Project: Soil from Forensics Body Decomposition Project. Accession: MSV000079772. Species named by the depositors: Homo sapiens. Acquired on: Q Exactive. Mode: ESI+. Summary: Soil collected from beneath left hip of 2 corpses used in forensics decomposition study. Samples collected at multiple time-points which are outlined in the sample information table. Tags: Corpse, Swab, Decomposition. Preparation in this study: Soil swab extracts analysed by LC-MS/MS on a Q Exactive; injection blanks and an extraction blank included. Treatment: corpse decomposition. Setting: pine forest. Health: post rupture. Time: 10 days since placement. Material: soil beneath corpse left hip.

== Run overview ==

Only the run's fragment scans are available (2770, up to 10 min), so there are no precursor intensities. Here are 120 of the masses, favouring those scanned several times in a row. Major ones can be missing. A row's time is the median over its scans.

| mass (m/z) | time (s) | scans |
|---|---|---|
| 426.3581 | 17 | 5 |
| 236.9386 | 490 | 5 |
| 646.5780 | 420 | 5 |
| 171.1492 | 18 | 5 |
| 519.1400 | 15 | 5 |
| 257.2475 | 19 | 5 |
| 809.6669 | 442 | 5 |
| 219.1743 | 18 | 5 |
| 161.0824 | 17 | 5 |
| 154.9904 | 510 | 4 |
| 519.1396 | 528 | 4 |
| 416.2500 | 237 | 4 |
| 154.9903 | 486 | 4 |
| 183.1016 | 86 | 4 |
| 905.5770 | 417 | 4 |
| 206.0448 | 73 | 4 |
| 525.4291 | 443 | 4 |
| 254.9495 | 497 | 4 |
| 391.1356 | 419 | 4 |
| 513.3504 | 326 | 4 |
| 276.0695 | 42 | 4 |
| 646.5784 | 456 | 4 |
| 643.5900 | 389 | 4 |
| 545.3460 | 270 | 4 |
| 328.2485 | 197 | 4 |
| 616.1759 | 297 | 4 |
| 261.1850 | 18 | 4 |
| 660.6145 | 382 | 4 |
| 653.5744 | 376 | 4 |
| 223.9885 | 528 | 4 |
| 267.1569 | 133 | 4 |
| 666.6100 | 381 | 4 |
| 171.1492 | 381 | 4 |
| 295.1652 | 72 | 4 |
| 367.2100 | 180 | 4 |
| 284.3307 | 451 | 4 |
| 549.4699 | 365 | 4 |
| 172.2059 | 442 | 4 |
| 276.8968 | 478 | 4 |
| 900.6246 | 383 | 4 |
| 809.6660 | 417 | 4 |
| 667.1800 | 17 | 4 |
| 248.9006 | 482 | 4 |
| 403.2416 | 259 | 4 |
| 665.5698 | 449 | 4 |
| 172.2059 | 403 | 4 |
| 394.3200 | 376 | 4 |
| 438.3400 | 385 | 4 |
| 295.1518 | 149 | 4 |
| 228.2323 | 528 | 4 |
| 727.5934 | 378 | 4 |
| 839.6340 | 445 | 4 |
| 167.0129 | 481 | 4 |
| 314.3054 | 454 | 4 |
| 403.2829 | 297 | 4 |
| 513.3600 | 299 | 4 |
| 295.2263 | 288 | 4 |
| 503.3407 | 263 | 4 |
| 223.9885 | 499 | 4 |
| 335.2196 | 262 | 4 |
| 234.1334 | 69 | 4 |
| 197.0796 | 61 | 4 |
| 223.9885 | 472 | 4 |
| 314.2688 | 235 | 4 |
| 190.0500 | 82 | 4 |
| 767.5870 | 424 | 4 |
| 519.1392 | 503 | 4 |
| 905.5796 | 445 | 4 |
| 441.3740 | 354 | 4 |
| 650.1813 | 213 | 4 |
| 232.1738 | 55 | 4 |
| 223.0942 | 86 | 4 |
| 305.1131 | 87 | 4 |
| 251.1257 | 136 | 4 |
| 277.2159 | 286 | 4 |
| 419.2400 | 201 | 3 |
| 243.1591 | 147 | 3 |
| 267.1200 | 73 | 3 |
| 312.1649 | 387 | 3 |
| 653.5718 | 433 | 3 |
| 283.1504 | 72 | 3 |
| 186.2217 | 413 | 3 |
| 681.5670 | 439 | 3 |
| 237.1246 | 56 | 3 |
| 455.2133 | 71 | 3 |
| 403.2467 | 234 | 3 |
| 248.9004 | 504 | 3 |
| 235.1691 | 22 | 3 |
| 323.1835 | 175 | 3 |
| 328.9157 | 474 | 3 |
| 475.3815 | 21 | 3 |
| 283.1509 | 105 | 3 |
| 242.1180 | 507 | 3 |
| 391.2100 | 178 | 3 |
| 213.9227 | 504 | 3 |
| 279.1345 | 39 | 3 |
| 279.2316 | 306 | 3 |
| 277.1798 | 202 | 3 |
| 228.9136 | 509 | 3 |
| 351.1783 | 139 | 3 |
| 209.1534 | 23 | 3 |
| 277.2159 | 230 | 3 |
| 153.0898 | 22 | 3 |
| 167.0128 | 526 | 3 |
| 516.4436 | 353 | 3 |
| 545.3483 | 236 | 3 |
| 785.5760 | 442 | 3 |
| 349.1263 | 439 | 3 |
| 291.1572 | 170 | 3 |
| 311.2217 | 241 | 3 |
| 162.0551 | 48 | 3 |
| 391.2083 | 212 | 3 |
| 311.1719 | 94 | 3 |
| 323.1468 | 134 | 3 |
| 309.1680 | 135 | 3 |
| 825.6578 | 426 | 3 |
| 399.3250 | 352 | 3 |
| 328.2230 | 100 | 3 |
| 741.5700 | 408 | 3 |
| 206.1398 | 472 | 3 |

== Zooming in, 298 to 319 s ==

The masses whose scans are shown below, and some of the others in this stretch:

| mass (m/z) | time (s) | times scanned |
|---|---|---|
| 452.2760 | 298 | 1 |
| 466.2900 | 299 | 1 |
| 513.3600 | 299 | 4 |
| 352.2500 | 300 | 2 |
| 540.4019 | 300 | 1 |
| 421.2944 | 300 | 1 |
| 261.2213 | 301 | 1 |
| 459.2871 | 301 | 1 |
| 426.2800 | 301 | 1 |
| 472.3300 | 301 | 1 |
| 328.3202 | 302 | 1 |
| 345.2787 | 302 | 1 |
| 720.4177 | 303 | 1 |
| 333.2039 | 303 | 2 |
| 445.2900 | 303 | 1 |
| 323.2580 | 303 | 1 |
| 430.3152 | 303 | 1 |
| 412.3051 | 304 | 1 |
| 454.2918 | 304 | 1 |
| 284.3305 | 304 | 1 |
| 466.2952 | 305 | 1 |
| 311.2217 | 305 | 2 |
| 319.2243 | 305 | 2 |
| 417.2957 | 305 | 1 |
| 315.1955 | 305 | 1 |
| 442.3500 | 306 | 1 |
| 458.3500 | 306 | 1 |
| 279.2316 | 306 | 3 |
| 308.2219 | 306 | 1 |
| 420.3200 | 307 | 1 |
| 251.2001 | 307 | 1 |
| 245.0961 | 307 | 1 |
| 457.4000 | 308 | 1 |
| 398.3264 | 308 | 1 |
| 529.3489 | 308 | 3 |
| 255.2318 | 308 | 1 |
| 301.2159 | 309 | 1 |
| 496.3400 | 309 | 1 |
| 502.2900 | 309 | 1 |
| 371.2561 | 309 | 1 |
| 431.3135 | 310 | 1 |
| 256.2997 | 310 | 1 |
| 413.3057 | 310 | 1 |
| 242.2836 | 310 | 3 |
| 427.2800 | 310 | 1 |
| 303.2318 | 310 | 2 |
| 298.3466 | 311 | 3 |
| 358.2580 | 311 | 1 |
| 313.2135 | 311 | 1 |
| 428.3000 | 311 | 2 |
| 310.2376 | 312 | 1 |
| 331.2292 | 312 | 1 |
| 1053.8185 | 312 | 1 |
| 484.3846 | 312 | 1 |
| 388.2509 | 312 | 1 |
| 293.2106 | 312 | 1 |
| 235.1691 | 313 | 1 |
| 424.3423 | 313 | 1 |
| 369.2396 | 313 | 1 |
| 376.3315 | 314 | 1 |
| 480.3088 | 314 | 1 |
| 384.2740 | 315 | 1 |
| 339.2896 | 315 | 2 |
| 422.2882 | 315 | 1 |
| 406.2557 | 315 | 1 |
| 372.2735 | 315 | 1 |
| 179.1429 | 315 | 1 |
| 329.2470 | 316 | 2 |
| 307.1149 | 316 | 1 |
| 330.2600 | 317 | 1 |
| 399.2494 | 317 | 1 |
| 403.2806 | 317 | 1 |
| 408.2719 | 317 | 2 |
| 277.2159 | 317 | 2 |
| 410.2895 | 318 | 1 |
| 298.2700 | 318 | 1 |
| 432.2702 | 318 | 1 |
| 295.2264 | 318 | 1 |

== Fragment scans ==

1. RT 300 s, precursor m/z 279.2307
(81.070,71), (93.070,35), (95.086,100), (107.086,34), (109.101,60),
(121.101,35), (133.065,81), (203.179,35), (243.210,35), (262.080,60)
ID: The ion is C18H31O2+.
Fragment ions:
  81.070: C6H9+ loss of C12H22O2
  93.070: C7H9+ loss of C11H22O2
  95.086: C7H11+ loss of C11H20O2
  107.086: C8H11+ loss of C10H20O2
  109.101: C8H13+ loss of C10H18O2
  133.065: C9H9O+
  203.179: C15H23+ loss of C3H8O2
  243.210: C18H27+ loss of 2 H2O

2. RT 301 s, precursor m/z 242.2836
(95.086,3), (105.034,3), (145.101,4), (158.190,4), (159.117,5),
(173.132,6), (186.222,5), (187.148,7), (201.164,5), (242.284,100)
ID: Tentative composition C16H36N+.

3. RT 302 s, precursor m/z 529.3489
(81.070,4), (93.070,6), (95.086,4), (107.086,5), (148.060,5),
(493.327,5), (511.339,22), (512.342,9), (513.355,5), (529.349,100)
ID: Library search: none. Formula: undetermined. Neutral losses: H2O to 511.339, 2 H2O to 493.327. Small ions: 107.086 C8H11+, 95.086 C7H11+, 93.070 C7H9+, 81.070 C6H9+.

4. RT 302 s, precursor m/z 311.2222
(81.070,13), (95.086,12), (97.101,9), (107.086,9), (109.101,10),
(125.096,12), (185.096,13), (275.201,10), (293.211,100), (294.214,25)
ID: The ion is C18H31O4+.
Fragment ions:
  81.070: C6H9+
  95.086: C7H11+
  97.101: C7H13+
  107.086: C8H11+
  109.101: C8H13+
  125.096: C8H13O+ loss of C10H18O3
  275.201: C18H27O2+ loss of 2 H2O
  293.211: C18H29O3+ loss of H2O

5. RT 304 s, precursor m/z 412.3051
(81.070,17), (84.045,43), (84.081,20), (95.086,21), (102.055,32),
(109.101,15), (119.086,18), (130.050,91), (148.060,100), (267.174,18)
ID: Tentatively the lipid FA 18:1 amide of glutamic acid (C23H41NO5, [M+H]+).
Fragment ions:
  81.070: C6H9+
  84.045: C4H6NO+
  84.081: C5H10N+
  95.086: C7H11+
  102.055: C4H8NO2+
  109.101: C8H13+
  119.086: C9H11+
  130.050: C5H8NO3+
  148.060: C5H10NO4+

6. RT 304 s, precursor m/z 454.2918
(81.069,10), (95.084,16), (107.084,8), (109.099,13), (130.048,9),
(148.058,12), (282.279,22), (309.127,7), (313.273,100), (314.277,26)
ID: Lipid: LPE 16:0 (C21H44NO7P, [M+H]+).
Fragment ions:
  282.279: C18H36NO+ loss of C3H9O6P
  313.273: C19H37O3+ loss of C2H8NO4P

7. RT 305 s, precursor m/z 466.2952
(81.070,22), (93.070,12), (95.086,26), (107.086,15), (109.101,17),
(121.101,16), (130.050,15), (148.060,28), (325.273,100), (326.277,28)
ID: Ion C22H45NO7P+, likely [M+H]+ of C22H44NO7P; structure open. Likely class: Glycerophospholipids.
Fragment ions:
  81.070: C6H9+
  93.070: C7H9+
  95.086: C7H11+
  107.086: C8H11+
  109.101: C8H13+
  130.050: C5H8NO3+
  148.060: C5H10NO4+
  325.273: C20H37O3+ loss of C2H8NO4P

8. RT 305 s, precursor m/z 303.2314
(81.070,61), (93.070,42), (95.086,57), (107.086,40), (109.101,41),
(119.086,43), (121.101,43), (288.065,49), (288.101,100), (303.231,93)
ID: The ion is C20H31O2+.
Fragment ions:
  81.070: C6H9+
  93.070: C7H9+
  95.086: C7H11+
  107.086: C8H11+ loss of C12H20O2
  109.101: C8H13+ loss of C12H18O2
  119.086: C9H11+ loss of C11H20O2
  303.231: precursor

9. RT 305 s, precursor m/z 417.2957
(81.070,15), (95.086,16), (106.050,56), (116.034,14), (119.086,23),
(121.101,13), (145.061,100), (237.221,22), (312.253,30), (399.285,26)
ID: Ion C21H41N2O6+, likely [M+H]+ of C21H40N2O6; structure open. Likely class: Carboxylic acids and derivatives.
Ranked candidates for C21H40N2O6 [M+H]+:
  CCCCCCCCCCCCCC(O)CC(=O)NCC(=O)NC(CO)C(=O)O (in silico) 0.15
  CC(C)CCCCCCCCCCC(O)CC(=O)NCC(=O)NC(CO)C(=O)O (in silico) 0.06
  other 0.79
Fragment ions:
  81.070: C6H9+
  95.086: C7H11+
  106.050: C3H8NO3+
  116.034: C4H6NO3+
  119.086: C9H11+
  145.061: C5H9N2O3+
  237.221: C16H29O+ loss of C5H12N2O5
  312.253: C18H34NO3+ loss of C3H7NO3
  399.285: C21H39N2O5+ loss of H2O

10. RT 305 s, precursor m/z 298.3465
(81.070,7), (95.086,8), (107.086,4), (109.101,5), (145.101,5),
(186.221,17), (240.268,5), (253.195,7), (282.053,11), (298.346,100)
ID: The ion is C20H44N+.

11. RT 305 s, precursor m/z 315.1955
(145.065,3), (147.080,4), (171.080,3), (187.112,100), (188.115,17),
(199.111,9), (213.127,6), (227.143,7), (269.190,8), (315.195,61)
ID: 1,4a-dimethyl-9-oxo-7-propan-2-yl-3,4,10,10a-tetrahydro-2H-phenanthrene-1-carboxylic acid, C20H26O3, [M+H]+, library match (level 2). SMILES CC(C)c1ccc2c(c1)C(=O)CC1C(C)(C(=O)O)CCCC21C.
Fragment ions:
  145.065: C10H9O+ loss of C10H18O2
  147.080: C10H11O+ loss of C10H16O2
  171.080: C12H11O+ loss of C8H16O2
  187.112: C13H15O+ loss of C7H12O2
  199.111: C14H15O+ loss of C6H12O2
  213.127: C15H17O+ loss of C5H10O2
  227.143: C16H19O+ loss of C4H8O2
  269.190: C19H25O+ loss of CH2O2
  315.195: precursor

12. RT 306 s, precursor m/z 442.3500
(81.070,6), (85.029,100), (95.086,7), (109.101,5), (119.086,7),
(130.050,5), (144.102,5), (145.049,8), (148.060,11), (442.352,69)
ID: Level 3: CAR 18:1;O | C25H47NO5 | [M+H]+. Only the carbons, unsaturation and extra oxygens of the chain are known.
Fragment ions:
  81.070: C6H9+
  85.029: C4H5O2+
  95.086: C7H11+
  109.101: C8H13+
  119.086: C9H11+
  130.050: C5H8NO3+
  144.102: C7H14NO2+
  145.049: C6H9O4+
  148.060: C5H10NO4+
  442.352: precursor

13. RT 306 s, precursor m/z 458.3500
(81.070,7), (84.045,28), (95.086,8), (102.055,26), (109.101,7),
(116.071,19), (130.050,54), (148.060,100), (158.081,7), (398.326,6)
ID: Ion C25H48NO6+, likely [M+H]+ of C25H47NO6; structure open.
Ranked candidates for C25H47NO6 [M+H]+:
  CCCCCCCCCCCCCCCCCC(O)CC(=O)NC(CCC(=O)O)C(=O)O (in silico) 0.11
  other 0.89
Fragment ions:
  81.070: C6H9+
  84.045: C4H6NO+
  95.086: C7H11+
  102.055: C4H8NO2+
  109.101: C8H13+
  116.071: C5H10NO2+
  130.050: C5H8NO3+
  148.060: C5H10NO4+
  158.081: C7H12NO3+
  398.326: C23H44NO4+ loss of C2H4O2

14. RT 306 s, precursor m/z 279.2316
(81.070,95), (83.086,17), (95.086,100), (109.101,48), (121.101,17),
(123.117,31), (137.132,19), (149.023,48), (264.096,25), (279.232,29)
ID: Probably FA 18:3, C18H30O2, as [M+H]+.
Fragment ions:
  81.070: C6H9+ loss of C12H22O2
  83.086: C6H11+ loss of C12H20O2
  95.086: C7H11+ loss of C11H20O2
  109.101: C8H13+ loss of C10H18O2
  123.117: C9H15+ loss of C9H16O2
  137.132: C10H17+ loss of C8H14O2
  279.232: precursor

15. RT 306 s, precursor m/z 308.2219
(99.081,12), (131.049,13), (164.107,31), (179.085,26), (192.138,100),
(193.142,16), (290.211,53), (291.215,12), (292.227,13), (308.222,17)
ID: The ion is C18H30NO3+.
Fragment ions:
  99.081: C6H11O+
  131.049: C9H7O+
  164.107: C10H14NO+ loss of C8H16O2
  192.138: C12H18NO+ loss of C6H12O2
  290.211: C18H28NO2+ loss of H2O
  308.222: precursor

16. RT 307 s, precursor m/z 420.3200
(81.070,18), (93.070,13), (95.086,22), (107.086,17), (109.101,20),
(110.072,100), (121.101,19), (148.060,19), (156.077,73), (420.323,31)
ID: Tentative composition C24H42N3O3+.
Fragment ions:
  81.070: C6H9+
  93.070: C7H9+
  95.086: C7H11+
  107.086: C8H11+
  109.101: C8H13+
  110.072: C5H8N3+
  156.077: C6H10N3O2+
  420.323: precursor

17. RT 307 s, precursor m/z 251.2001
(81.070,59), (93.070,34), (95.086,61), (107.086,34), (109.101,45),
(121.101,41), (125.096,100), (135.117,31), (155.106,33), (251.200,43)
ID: The ion is C16H27O2+.
Fragment ions:
  81.070: C6H9+ loss of C10H18O2
  93.070: C7H9+ loss of C9H18O2
  95.086: C7H11+ loss of C9H16O2
  107.086: C8H11+ loss of C8H16O2
  109.101: C8H13+ loss of C8H14O2
  125.096: C8H13O+ loss of C8H14O
  155.106: C9H15O2+ loss of C7H12
  251.200: precursor

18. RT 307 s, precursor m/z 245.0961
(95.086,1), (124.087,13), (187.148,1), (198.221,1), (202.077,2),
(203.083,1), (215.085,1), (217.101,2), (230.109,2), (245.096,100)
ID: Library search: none. Formula: undetermined. Neutral losses: CO to 217.101. Small ions: 95.086 C7H11+.

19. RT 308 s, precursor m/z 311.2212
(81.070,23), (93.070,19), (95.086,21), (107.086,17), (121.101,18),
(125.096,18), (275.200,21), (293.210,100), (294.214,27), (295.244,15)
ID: The ion is C18H31O4+.
Fragment ions:
  81.070: C6H9+
  93.070: C7H9+
  95.086: C7H11+
  107.086: C8H11+
  125.096: C8H13O+ loss of C10H18O3
  275.200: C18H27O2+ loss of 2 H2O
  293.210: C18H29O3+ loss of H2O

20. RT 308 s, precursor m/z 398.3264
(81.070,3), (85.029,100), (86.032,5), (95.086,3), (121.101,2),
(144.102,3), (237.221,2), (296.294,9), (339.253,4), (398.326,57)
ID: Level 3: CAR 16:1 | C23H43NO4 | [M+H]+. Double-bond position and branching are not determined.
Fragment ions:
  85.029: C4H5O2+
  296.294: C19H38NO+ loss of C4H6O3
  339.253: C20H35O4+ loss of C3H9N
  398.326: precursor

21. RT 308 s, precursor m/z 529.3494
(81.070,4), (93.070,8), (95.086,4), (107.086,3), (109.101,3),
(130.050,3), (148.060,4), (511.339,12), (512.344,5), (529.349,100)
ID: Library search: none. Ranked ion formulas (unconfirmed): C27H49N2O8+ 0.47. Neutral losses: H2O to 511.339. Small ions: 130.050 C5H8NO3+, 109.101 C8H13+, 107.086 C8H11+, 95.086 C7H11+, 93.070 C7H9+, 81.070 C6H9+.

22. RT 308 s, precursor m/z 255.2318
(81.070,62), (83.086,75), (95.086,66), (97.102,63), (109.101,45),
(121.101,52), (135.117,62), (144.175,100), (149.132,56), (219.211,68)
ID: The ion is C16H31O2+.
Fragment ions:
  81.070: C6H9+ loss of C10H22O2
  83.086: C6H11+ loss of C10H20O2
  95.086: C7H11+ loss of C9H20O2
  97.102: C7H13+ loss of C9H18O2
  109.101: C8H13+ loss of C8H18O2
  219.211: C16H27+ loss of 2 H2O

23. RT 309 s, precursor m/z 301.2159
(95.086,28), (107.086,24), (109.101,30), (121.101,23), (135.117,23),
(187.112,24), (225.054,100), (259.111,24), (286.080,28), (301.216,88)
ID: Tentative composition C20H29O2+.
Fragment ions:
  95.086: C7H11+
  107.086: C8H11+ loss of C12H18O2
  109.101: C8H13+ loss of C12H16O2
  187.112: C13H15O+ loss of C7H14O
  301.216: precursor

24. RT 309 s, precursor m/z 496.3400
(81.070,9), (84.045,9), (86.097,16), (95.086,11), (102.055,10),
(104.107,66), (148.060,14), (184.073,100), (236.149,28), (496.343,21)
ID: Level 3: LPC 16:0 | C24H50NO7P | [M+H]+. Branching and the place of the chain on the backbone are not determined.
Fragment ions:
  81.070: C6H9+
  84.045: C4H6NO+
  86.097: C5H12N+
  95.086: C7H11+
  102.055: C4H8NO2+
  104.107: C5H14NO+
  148.060: C5H10NO4+
  184.073: C5H15NO4P+
  496.343: precursor

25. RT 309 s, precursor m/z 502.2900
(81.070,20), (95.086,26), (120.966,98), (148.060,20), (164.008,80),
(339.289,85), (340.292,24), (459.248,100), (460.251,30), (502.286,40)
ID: Ion C23H46NNaO7P+, likely [M+Na]+ of C23H46NO7P; structure open.
Fragment ions:
  81.070: C6H9+
  95.086: C7H11+
  148.060: C5H10NO4+
  164.008: C2H8NNaO4P+
  459.248: C21H41NaO7P+ loss of C2H5N
  502.286: precursor

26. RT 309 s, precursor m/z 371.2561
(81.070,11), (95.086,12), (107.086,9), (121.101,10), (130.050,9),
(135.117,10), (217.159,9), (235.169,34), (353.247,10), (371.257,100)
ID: Tentatively CC(CCC(=O)O)C1CCC2C3=CC=C4CC(=O)CCC4(C)C3CCC21C (C24H34O3, [M+H]+).
Ranked candidates:
  CC(CCC(=O)O)C1CCC2C3=CC=C4CC(=O)CCC4(C)C3CCC21C as [M+H]+ 0.69
  CC(CCC(=O)O)C1CCC2C3C=CC4=CCCC(=O)C4(C)C3CCC12C as [M+H]+ 0.05
  CC(CC(=O)O)C1CCC2C3C=CC4=CC(=O)CC(C)C4(C)C3CCC12C as [M+H]+ 0.05
  3beta-Hydroxy-7-oxochol-5-en-24-oic Acid, CC(CCC(=O)O)C1CCC2C3C(=O)C=C4CC(O)CCC4(C)C3CCC12C as [M+H-H2O]+ 0.03
  other 0.18
Fragment ions:
  81.070: C6H9+
  95.086: C7H11+
  107.086: C8H11+
  217.159: C15H21O+ loss of C9H14O2
  235.169: C15H23O2+ loss of C9H12O
  353.247: C24H33O2+ loss of H2O
  371.257: precursor

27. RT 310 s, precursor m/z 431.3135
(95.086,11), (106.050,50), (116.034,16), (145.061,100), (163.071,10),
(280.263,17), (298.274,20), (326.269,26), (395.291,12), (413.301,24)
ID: Ion C22H43N2O6+, likely [M+H]+ of C22H42N2O6; structure open.
Fragment ions:
  95.086: C7H11+
  106.050: C3H8NO3+
  116.034: C4H6NO3+
  145.061: C5H9N2O3+
  163.071: C5H11N2O4+
  280.263: C18H34NO+ loss of C4H9NO5
  298.274: C18H36NO2+ loss of C4H7NO4
  326.269: C19H36NO3+ loss of C3H7NO3
  395.291: C22H39N2O4+ loss of 2 H2O
  413.301: C22H41N2O5+ loss of H2O

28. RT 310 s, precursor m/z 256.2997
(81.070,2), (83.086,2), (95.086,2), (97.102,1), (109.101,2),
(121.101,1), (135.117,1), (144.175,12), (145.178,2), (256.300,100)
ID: The ion is C17H38N+. Likely class: Organonitrogen compounds.
Fragment ions:
  83.086: C6H11+
  97.102: C7H13+
  144.175: C9H22N+ loss of C8H16
  256.300: precursor

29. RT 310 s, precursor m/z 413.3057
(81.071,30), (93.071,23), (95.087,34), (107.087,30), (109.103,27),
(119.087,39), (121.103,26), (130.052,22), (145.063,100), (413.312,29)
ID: Elutes with scan 27, and together they fit one molecule, C22H42N2O6, as [M+H]+ there and [M+H-H2O]+ here. Without that clue: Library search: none. Formula: undetermined.

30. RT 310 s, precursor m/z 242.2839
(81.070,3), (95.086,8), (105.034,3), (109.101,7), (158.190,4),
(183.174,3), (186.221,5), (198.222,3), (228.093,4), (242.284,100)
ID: The ion is C16H36N+.

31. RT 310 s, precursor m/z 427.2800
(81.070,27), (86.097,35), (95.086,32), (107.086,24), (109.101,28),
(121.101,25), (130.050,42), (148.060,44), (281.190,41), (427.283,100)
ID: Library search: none. Formula: undetermined. Small ions: 130.050 C5H8NO3+, 109.101 C8H13+, 107.086 C8H11+, 95.086 C7H11+, 86.097 C5H12N+, 81.070 C6H9+. Possible markers: 86.097 (leucine or isoleucine immonium).

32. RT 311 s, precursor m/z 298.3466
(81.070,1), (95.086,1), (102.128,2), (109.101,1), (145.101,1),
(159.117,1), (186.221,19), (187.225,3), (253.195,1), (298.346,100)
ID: The ion is C20H44N+.
Fragment ions:
  102.128: C6H16N+ loss of C14H28
  186.221: C12H28N+ loss of C8H16
  298.346: precursor

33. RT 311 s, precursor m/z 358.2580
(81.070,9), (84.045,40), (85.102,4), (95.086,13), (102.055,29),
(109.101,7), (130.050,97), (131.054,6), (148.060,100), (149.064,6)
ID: [M+H]+ of C19H35NO5; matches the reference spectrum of C(CCCCCCCC)CCCCC(=O)NC(CCC(=O)O)C(=O)O. The spectrum does not place double bonds or branches.
Fragment ions:
  81.070: C6H9+
  84.045: C4H6NO+
  85.102: C6H13+
  95.086: C7H11+
  102.055: C4H8NO2+
  109.101: C8H13+
  130.050: C5H8NO3+
  148.060: C5H10NO4+

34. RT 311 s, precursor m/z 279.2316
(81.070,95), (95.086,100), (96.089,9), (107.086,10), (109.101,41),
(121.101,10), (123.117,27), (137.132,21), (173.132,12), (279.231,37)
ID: FA 18:3, C18H30O2, [M+H]+ (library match).
Fragment ions:
  81.070: C6H9+ loss of C12H22O2
  95.086: C7H11+ loss of C11H20O2
  107.086: C8H11+ loss of C10H20O2
  109.101: C8H13+ loss of C10H18O2
  123.117: C9H15+ loss of C9H16O2
  137.132: C10H17+ loss of C8H14O2
  279.231: precursor

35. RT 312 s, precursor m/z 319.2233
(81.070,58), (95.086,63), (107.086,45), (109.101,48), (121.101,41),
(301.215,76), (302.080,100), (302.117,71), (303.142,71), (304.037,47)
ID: Tentative composition C18H32NaO3+. Another ion of the same compound would help confirm this.
Fragment ions:
  81.070: C6H9+
  95.086: C7H11+
  107.086: C8H11+
  109.101: C8H13+
  301.215: C18H30NaO2+ loss of H2O

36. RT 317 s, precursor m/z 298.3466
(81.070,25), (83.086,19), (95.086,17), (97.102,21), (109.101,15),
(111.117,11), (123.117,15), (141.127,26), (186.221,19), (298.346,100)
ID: The ion is C20H44N+. This scan alone may not settle the call.

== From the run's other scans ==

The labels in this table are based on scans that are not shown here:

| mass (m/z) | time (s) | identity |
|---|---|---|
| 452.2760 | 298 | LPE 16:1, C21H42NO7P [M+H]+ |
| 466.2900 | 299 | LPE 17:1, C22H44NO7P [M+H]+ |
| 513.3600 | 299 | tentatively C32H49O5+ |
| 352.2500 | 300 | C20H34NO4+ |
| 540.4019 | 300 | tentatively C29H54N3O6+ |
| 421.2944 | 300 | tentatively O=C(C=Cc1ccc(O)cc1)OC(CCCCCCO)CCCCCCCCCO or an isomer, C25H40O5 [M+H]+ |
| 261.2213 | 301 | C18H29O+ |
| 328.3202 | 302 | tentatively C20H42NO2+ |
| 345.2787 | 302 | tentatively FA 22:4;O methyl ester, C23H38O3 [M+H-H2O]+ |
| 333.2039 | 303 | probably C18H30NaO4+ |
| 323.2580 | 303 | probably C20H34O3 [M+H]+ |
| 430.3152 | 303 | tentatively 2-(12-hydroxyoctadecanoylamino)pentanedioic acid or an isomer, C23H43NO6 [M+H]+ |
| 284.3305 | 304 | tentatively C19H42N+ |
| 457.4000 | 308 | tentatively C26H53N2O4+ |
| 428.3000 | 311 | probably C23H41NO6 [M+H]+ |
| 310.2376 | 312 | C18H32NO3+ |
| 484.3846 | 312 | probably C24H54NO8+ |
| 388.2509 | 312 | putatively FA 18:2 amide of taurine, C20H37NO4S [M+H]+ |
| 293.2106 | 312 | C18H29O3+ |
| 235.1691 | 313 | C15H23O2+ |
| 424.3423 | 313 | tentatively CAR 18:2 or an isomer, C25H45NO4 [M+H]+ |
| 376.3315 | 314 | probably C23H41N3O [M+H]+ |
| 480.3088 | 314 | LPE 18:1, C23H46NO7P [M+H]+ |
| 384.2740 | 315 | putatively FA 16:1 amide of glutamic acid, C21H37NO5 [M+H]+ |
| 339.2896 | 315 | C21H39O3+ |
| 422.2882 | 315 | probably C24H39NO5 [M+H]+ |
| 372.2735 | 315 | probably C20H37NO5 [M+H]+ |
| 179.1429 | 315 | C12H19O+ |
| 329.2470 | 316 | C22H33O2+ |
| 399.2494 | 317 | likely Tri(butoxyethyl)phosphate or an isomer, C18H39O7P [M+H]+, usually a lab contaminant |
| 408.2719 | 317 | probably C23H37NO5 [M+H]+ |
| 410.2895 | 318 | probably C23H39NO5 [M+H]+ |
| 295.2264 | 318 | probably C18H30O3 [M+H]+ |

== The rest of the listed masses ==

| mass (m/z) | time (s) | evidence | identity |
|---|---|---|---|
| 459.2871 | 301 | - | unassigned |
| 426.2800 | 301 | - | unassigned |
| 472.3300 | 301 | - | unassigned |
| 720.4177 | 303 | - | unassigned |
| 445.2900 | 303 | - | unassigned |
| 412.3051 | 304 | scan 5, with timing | tentatively FA 18:1 amide of glutamic acid, C23H41NO5 [M+H]+, though it may just be [M+H-H2O]+ of the molecule that gives 430.3152 (C23H43NO6) |
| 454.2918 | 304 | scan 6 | LPE 16:0, C21H44NO7P [M+H]+ |
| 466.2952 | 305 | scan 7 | probably C22H44NO7P [M+H]+ |
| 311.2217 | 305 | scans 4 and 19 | C18H31O4+ |
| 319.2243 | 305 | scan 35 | tentatively C18H32NaO3+ |
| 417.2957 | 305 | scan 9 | probably C21H40N2O6 [M+H]+ |
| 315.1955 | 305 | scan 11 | putatively 1,4a-dimethyl-9-oxo-7-propan-2-yl-3,4,10,10a-tetrahydro-2H-phenanthrene-1-carboxylic acid, C20H26O3 [M+H]+ |
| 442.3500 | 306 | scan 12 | CAR 18:1;O, C25H47NO5 [M+H]+ |
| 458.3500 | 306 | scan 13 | probably C25H47NO6 [M+H]+, in a PEG-type series, so probably a contaminant |
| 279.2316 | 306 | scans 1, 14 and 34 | likely FA 18:3, C18H30O2 [M+H]+ |
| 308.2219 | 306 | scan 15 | C18H30NO3+ |
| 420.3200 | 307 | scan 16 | tentatively C24H42N3O3+ |
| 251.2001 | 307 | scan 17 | C16H27O2+ |
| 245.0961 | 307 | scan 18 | unassigned |
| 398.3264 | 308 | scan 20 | CAR 16:1, C23H43NO4 [M+H]+ |
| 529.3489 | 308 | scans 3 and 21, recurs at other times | unassigned (perhaps background, or a peak's tail) |
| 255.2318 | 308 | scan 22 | C16H31O2+ |
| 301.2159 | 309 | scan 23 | tentatively C20H29O2+ |
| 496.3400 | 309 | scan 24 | LPC 16:0, C24H50NO7P [M+H]+ |
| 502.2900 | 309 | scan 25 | probably C23H46NO7P [M+Na]+ |
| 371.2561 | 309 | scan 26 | tentatively CC(CCC(=O)O)C1CCC2C3=CC=C4CC(=O)CCC4(C)C3CCC21C, C24H34O3 [M+H]+ |
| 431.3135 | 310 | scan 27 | probably C22H42N2O6 [M+H]+ |
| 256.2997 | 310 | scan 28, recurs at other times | C17H38N+ (perhaps background, or a peak's tail) |
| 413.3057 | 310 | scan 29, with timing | probably [M+H-H2O]+ of the molecule that gives 431.3135 (C22H42N2O6) |
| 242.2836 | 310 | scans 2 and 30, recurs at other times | tentatively C16H36N+ (perhaps background, or a peak's tail) |
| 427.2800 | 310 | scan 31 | unassigned |
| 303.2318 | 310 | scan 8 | C20H31O2+ |
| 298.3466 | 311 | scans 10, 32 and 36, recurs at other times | probably C20H44N+ (perhaps background, or a peak's tail) |
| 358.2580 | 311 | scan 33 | putatively CCCCCCCCCCCCCC(=O)NC(CCC(=O)O)C(=O)O or an isomer, C19H35NO5 [M+H]+ |
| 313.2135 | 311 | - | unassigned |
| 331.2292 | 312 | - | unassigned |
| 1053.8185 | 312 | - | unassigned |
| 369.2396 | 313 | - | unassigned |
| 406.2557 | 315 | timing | probably [M+Na]+ of the molecule that gives 384.2740 (putatively FA 16:1 amide of glutamic acid) |
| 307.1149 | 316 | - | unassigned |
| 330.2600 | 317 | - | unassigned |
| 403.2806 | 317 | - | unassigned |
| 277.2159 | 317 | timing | probably [M+H-H2O]+ of the molecule that gives 295.2264 (C18H30O3) |
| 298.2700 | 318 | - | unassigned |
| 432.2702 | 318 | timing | probably [M+Na]+ of the molecule that gives 410.2895 (C23H39NO5) |

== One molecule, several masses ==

- At 310 s, 2 masses probably come from one molecule, C22H42N2O6: 431.3135 [M+H]+ and 413.3057 [M+H-H2O]+.
- At 315 s, 2 masses probably come from one molecule, putatively FA 16:1 amide of glutamic acid (C21H37NO5): 384.2740 [M+H]+ and 406.2557 [M+Na]+.
- At 318 s, 2 masses probably come from one molecule, C23H39NO5: 410.2895 [M+H]+ and 432.2702 [M+Na]+.
- At 318 s, 2 masses probably come from one molecule, C18H30O3: 295.2264 [M+H]+ and 277.2159 [M+H-H2O]+.